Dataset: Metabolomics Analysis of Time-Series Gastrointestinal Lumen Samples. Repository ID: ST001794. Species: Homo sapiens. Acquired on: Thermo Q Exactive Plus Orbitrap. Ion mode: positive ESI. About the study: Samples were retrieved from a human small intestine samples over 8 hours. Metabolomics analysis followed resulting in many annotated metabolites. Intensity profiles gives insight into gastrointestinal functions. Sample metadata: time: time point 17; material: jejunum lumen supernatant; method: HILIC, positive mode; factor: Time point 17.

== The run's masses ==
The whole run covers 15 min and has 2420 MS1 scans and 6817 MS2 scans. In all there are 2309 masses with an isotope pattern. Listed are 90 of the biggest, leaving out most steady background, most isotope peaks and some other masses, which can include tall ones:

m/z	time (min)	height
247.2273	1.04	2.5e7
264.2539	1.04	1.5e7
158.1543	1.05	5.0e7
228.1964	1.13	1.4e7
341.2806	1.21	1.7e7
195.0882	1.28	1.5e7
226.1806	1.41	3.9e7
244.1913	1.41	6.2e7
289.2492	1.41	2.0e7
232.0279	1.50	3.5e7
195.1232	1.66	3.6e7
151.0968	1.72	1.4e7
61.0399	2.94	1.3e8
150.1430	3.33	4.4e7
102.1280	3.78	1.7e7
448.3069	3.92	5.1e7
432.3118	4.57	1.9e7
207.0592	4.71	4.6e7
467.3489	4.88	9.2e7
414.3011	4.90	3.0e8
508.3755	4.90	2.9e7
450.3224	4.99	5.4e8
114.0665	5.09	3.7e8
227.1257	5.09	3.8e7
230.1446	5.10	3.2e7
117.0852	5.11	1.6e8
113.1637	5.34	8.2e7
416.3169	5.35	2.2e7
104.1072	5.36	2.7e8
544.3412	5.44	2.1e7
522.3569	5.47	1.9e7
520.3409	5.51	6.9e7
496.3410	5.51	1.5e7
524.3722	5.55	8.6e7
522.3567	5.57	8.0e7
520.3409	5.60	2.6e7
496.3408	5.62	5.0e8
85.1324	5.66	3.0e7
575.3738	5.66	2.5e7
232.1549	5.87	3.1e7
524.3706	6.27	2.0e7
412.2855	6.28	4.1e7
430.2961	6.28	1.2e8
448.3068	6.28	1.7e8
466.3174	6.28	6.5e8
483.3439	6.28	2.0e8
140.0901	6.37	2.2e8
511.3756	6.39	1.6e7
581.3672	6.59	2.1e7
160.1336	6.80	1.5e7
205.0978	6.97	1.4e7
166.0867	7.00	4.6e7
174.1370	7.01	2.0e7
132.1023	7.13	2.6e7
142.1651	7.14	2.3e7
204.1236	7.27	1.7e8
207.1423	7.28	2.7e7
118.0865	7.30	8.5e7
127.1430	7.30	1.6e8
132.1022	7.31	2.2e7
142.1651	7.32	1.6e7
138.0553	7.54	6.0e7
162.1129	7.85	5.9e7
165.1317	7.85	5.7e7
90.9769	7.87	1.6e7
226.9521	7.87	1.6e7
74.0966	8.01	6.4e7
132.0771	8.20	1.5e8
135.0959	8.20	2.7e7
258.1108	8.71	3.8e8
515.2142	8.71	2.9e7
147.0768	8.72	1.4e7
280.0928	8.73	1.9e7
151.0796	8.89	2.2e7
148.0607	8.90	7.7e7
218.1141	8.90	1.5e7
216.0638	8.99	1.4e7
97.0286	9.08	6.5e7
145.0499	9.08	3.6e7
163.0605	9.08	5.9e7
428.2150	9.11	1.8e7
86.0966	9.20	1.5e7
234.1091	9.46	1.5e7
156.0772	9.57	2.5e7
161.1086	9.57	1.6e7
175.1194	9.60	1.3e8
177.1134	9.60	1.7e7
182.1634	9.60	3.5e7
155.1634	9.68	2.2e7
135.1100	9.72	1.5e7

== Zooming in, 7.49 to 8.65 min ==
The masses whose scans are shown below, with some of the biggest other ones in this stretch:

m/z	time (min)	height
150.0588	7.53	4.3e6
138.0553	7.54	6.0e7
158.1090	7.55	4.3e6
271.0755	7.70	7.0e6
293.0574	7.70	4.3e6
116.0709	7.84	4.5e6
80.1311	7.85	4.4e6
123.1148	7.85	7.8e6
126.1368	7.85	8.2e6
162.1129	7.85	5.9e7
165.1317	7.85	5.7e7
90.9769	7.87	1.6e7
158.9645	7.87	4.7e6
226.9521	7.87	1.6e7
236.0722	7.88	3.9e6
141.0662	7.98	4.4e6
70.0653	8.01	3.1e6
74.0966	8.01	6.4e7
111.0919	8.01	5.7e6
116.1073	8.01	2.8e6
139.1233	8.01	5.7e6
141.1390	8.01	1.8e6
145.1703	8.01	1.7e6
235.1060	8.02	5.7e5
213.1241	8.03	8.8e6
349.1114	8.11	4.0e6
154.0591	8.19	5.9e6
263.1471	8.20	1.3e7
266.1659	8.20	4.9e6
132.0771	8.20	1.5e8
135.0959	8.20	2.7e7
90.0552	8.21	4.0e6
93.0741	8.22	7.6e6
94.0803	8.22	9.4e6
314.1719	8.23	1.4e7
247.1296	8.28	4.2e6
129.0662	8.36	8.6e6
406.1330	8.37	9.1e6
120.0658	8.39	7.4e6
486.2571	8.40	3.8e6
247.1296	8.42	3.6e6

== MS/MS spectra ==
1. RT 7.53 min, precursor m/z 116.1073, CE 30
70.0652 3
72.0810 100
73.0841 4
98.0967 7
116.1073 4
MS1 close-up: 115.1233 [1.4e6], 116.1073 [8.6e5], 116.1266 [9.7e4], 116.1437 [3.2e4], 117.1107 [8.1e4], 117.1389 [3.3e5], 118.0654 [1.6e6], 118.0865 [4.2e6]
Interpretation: Ion formula C6H14NO+; adduct and structure open.
Peaks: m/z 72.0810 C4H10N+ loss of C2H4O; m/z 98.0967 C6H12N+ loss of H2O; m/z 116.1073 precursor

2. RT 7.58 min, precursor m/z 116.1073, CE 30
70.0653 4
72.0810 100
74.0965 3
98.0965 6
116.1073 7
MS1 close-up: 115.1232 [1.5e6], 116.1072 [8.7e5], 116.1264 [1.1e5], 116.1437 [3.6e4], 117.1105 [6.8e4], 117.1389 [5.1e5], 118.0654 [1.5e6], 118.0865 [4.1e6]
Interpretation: Ion formula C6H14NO+; adduct and structure open.
Peaks: m/z 72.0810 C4H10N+ loss of C2H4O; m/z 98.0965 C6H12N+ loss of H2O; m/z 116.1073 precursor

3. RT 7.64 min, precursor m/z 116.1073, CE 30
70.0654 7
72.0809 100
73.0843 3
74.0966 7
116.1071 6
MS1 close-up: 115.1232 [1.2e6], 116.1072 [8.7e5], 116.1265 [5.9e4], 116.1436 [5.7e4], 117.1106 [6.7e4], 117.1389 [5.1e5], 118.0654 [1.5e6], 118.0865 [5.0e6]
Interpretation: Ion formula C6H14NO+; adduct and structure open.
Peaks: m/z 70.0654 C4H8N+ loss of C2H6O; m/z 72.0809 C4H10N+ loss of C2H4O; m/z 74.0966 C4H12N+ loss of C2H2O; m/z 116.1071 precursor

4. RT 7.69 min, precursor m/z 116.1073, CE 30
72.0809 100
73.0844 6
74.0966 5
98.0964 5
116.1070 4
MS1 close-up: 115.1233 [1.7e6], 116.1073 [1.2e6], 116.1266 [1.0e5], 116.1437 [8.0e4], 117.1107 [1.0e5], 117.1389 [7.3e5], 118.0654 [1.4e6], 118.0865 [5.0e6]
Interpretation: Ion formula C6H14NO+; adduct and structure open.
Peaks: m/z 72.0809 C4H10N+ loss of C2H4O; m/z 74.0966 C4H12N+ loss of C2H2O; m/z 98.0964 C6H12N+ loss of H2O; m/z 116.1070 precursor

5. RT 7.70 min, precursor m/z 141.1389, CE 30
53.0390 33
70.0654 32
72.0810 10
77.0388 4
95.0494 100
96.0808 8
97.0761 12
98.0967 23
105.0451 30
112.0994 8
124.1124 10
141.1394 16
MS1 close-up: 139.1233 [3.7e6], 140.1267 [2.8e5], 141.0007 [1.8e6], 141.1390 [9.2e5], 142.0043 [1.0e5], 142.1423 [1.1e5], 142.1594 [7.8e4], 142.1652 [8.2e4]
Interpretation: Likely formula C8H16N2 ([M+H]+, ion C8H17N2+). Much of the strong signal is not assigned to this ion. The spectrum may be mixed.

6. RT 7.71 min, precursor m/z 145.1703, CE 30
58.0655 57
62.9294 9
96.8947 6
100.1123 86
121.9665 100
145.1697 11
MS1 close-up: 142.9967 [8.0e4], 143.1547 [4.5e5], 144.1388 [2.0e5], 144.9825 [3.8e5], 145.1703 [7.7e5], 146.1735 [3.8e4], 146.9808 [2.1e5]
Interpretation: Likely formula C8H20N2 ([M+H]+, ion C8H21N2+).
Peaks: m/z 58.0655 C3H8N+ loss of C5H13N; m/z 100.1123 C6H14N+ loss of C2H7N; m/z 145.1697 precursor
Chance of each structure for C8H20N2 [M+H]+: 1-N,1-N,3-N,3-N-tetramethylbutane-1,3-diamine, CC(CCN(C)C)N(C)C, p=0.12; 1-N,3-N-diethylbutane-1,3-diamine, CCNCCC(C)NCC, p=0.03; not listed, p=0.85

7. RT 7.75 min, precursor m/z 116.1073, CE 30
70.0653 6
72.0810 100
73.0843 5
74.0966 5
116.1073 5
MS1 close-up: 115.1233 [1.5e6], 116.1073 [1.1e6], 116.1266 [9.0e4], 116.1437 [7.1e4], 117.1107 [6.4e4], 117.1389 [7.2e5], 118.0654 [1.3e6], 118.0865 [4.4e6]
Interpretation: Ion formula C6H14NO+; adduct and structure open.
Peaks: m/z 70.0653 C4H8N+ loss of C2H6O; m/z 72.0810 C4H10N+ loss of C2H4O; m/z 74.0966 C4H12N+ loss of C2H2O; m/z 116.1073 precursor

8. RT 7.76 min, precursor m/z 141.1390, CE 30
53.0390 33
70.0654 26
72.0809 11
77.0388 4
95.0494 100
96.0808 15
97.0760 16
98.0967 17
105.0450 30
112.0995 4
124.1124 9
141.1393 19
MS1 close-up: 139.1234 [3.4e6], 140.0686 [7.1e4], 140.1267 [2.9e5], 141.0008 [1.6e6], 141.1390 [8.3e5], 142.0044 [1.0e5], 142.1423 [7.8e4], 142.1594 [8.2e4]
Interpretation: Likely formula C8H16N2 ([M+H]+, ion C8H17N2+). The spectrum may be mixed.

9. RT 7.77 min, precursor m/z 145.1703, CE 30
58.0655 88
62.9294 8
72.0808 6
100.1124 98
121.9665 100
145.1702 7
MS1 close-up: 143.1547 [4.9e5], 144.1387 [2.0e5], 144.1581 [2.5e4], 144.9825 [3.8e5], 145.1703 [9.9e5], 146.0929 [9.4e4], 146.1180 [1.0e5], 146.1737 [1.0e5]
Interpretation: Likely formula C8H20N2 ([M+H]+, ion C8H21N2+).
Peaks: m/z 58.0655 C3H8N+ loss of C5H13N; m/z 72.0808 C4H10N+ loss of C4H11N; m/z 100.1124 C6H14N+ loss of C2H7N; m/z 145.1702 precursor
Chance of each structure for C8H20N2 [M+H]+: 1-N,1-N,3-N,3-N-tetramethylbutane-1,3-diamine, CC(CCN(C)C)N(C)C, p=0.12; 1-N,3-N-diethylbutane-1,3-diamine, CCNCCC(C)NCC, p=0.03; not listed, p=0.85

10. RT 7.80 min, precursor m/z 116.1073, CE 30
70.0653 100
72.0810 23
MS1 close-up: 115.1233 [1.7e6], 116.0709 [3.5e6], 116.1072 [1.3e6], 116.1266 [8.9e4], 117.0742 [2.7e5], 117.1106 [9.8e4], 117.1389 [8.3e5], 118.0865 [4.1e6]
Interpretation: Ion formula C6H14NO+; adduct and structure open.
Peaks: m/z 70.0653 C4H8N+ loss of C2H6O; m/z 72.0810 C4H10N+ loss of C2H4O

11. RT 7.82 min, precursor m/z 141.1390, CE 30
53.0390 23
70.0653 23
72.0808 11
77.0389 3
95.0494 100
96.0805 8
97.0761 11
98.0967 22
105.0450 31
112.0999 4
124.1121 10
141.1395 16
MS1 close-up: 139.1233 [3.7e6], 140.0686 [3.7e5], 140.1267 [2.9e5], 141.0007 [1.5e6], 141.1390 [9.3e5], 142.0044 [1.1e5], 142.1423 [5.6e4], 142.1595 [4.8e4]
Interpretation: Likely formula C8H16N2 ([M+H]+, ion C8H17N2+). Much of the strong signal is not assigned to this ion. The spectrum may be mixed.

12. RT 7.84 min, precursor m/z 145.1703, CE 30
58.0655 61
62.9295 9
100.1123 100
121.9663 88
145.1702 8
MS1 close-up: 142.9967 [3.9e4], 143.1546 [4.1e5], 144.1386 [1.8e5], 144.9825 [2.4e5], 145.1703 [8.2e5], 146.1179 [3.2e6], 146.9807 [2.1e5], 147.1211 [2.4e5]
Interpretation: Likely formula C8H20N2 ([M+H]+, ion C8H21N2+).
Peaks: m/z 58.0655 C3H8N+ loss of C5H13N; m/z 100.1123 C6H14N+ loss of C2H7N; m/z 145.1702 precursor
Chance of each structure for C8H20N2 [M+H]+: 1-N,1-N,3-N,3-N-tetramethylbutane-1,3-diamine, CC(CCN(C)C)N(C)C, p=0.12; 1-N,3-N-diethylbutane-1,3-diamine, CCNCCC(C)NCC, p=0.03; not listed, p=0.85

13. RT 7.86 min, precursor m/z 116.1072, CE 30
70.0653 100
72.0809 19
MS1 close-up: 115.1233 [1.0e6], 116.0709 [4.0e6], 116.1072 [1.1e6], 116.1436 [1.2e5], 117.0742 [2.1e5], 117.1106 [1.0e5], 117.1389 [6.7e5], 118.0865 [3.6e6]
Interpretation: Ion formula C6H14NO+; adduct and structure open. This scan alone may not settle the call. The spectrum may be mixed.
Peaks: m/z 70.0653 C4H8N+ loss of C2H6O; m/z 72.0809 C4H10N+ loss of C2H4O

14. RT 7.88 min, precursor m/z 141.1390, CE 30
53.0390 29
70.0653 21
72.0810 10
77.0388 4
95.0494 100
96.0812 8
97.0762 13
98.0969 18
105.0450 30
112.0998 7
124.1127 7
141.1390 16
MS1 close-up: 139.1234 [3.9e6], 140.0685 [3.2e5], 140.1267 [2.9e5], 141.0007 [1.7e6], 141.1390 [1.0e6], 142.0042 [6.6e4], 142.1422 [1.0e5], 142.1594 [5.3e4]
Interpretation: Likely formula C8H16N2 ([M+H]+, ion C8H17N2+). Much of the strong signal is not assigned to this ion. The spectrum may be mixed.

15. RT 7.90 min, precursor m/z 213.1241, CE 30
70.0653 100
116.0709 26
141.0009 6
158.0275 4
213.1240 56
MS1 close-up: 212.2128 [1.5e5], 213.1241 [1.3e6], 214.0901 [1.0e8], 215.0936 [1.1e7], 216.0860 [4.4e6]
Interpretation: Likely formula C10H16N2O3 ([M+H]+, ion C10H17N2O3+). Class: Carboxylic acids and derivatives.
Peaks: m/z 70.0653 C4H8N+; m/z 116.0709 C5H10NO2+ loss of C5H7NO; m/z 213.1240 precursor
Chance of each structure for C10H16N2O3 [M+H]+: Pro-Pro, O=C(O)C1CCCN1C(=O)C1CCCN1, p=0.48; not listed, p=0.52

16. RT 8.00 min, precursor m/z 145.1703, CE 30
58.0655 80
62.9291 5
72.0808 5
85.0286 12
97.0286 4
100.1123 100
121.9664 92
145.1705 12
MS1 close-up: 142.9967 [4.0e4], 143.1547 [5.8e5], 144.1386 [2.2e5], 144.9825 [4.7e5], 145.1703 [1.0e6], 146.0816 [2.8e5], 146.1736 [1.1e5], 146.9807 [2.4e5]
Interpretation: Likely formula C8H20N2 ([M+H]+, ion C8H21N2+).
Peaks: m/z 58.0655 C3H8N+ loss of C5H13N; m/z 72.0808 C4H10N+ loss of C4H11N; m/z 100.1123 C6H14N+ loss of C2H7N; m/z 145.1705 precursor
Chance of each structure for C8H20N2 [M+H]+: 1-N,1-N,3-N,3-N-tetramethylbutane-1,3-diamine, CC(CCN(C)C)N(C)C, p=0.12; 1-N,3-N-diethylbutane-1,3-diamine, CCNCCC(C)NCC, p=0.03; not listed, p=0.85

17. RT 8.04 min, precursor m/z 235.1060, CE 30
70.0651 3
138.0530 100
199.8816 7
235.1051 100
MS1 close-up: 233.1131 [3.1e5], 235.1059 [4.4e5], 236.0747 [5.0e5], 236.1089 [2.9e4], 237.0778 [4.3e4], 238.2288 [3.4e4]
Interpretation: Appears at about the same time as scan 15, and the two masses fit one molecule, C10H16N2O3, as [M+H]+ there and [M+Na]+ here. That would make the ion C10H16N2NaO3+.
Peaks: m/z 138.0530 C5H9NNaO2+ loss of C5H7NO; m/z 235.1051 precursor

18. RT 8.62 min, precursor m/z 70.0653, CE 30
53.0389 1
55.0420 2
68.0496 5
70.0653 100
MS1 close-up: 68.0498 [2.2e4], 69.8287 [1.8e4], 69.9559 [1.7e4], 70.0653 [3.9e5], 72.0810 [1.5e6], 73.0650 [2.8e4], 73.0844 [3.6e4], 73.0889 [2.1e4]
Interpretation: Ion formula C4H8N+; adduct and structure open.

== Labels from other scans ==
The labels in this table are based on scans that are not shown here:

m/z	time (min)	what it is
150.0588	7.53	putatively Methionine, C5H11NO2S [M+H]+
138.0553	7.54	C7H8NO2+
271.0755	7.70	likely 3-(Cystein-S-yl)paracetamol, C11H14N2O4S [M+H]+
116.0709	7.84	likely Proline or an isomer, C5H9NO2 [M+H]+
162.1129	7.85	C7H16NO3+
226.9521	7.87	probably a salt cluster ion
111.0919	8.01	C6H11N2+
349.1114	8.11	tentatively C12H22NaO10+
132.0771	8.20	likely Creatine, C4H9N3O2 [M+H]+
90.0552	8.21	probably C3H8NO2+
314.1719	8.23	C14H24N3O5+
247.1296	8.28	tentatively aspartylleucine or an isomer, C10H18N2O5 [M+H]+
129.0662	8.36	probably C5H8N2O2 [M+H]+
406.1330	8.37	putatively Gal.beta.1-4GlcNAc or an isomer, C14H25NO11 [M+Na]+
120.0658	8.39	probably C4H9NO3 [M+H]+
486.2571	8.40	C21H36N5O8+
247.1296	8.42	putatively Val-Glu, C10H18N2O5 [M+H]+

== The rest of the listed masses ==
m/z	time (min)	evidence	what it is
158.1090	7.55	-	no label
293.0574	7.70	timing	probably [M+Na]+ of the molecule that gives 271.0755 (likely 3-(Cystein-S-yl)paracetamol)
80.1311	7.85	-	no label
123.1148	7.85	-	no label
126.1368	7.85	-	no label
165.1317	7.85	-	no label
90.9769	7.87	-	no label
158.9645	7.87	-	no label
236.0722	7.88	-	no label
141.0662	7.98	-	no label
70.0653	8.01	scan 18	probably C4H8N+
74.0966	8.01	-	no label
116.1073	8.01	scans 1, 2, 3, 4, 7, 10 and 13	C6H14NO+
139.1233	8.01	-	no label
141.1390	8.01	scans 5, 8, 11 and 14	probably C8H16N2 [M+H]+ (the spectrum may be mixed)
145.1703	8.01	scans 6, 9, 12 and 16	probably C8H20N2 [M+H]+
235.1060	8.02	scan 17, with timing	probably [M+Na]+ of the molecule that gives 213.1241 (C10H16N2O3)
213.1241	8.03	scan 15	probably C10H16N2O3 [M+H]+
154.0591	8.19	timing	probably [M+Na]+ of the molecule that gives 132.0771 (likely Creatine)
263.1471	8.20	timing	probably [2M+H]+ of the molecule that gives 132.0771 (likely Creatine)
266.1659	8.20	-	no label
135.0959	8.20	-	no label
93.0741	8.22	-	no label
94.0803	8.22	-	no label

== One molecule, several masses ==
- At 7.70 min, 2 masses probably come from one molecule, likely 3-(Cystein-S-yl)paracetamol (C11H14N2O4S): 271.0755 [M+H]+ and 293.0574 [M+Na]+.
- At 8.03 min, 2 masses probably come from one molecule, C10H16N2O3: 213.1241 [M+H]+ and 235.1060 [M+Na]+.
- At 8.20 min, 3 masses probably come from one molecule, likely Creatine (C4H9N3O2): 132.0771 [M+H]+, 154.0591 [M+Na]+ and 263.1471 [2M+H]+.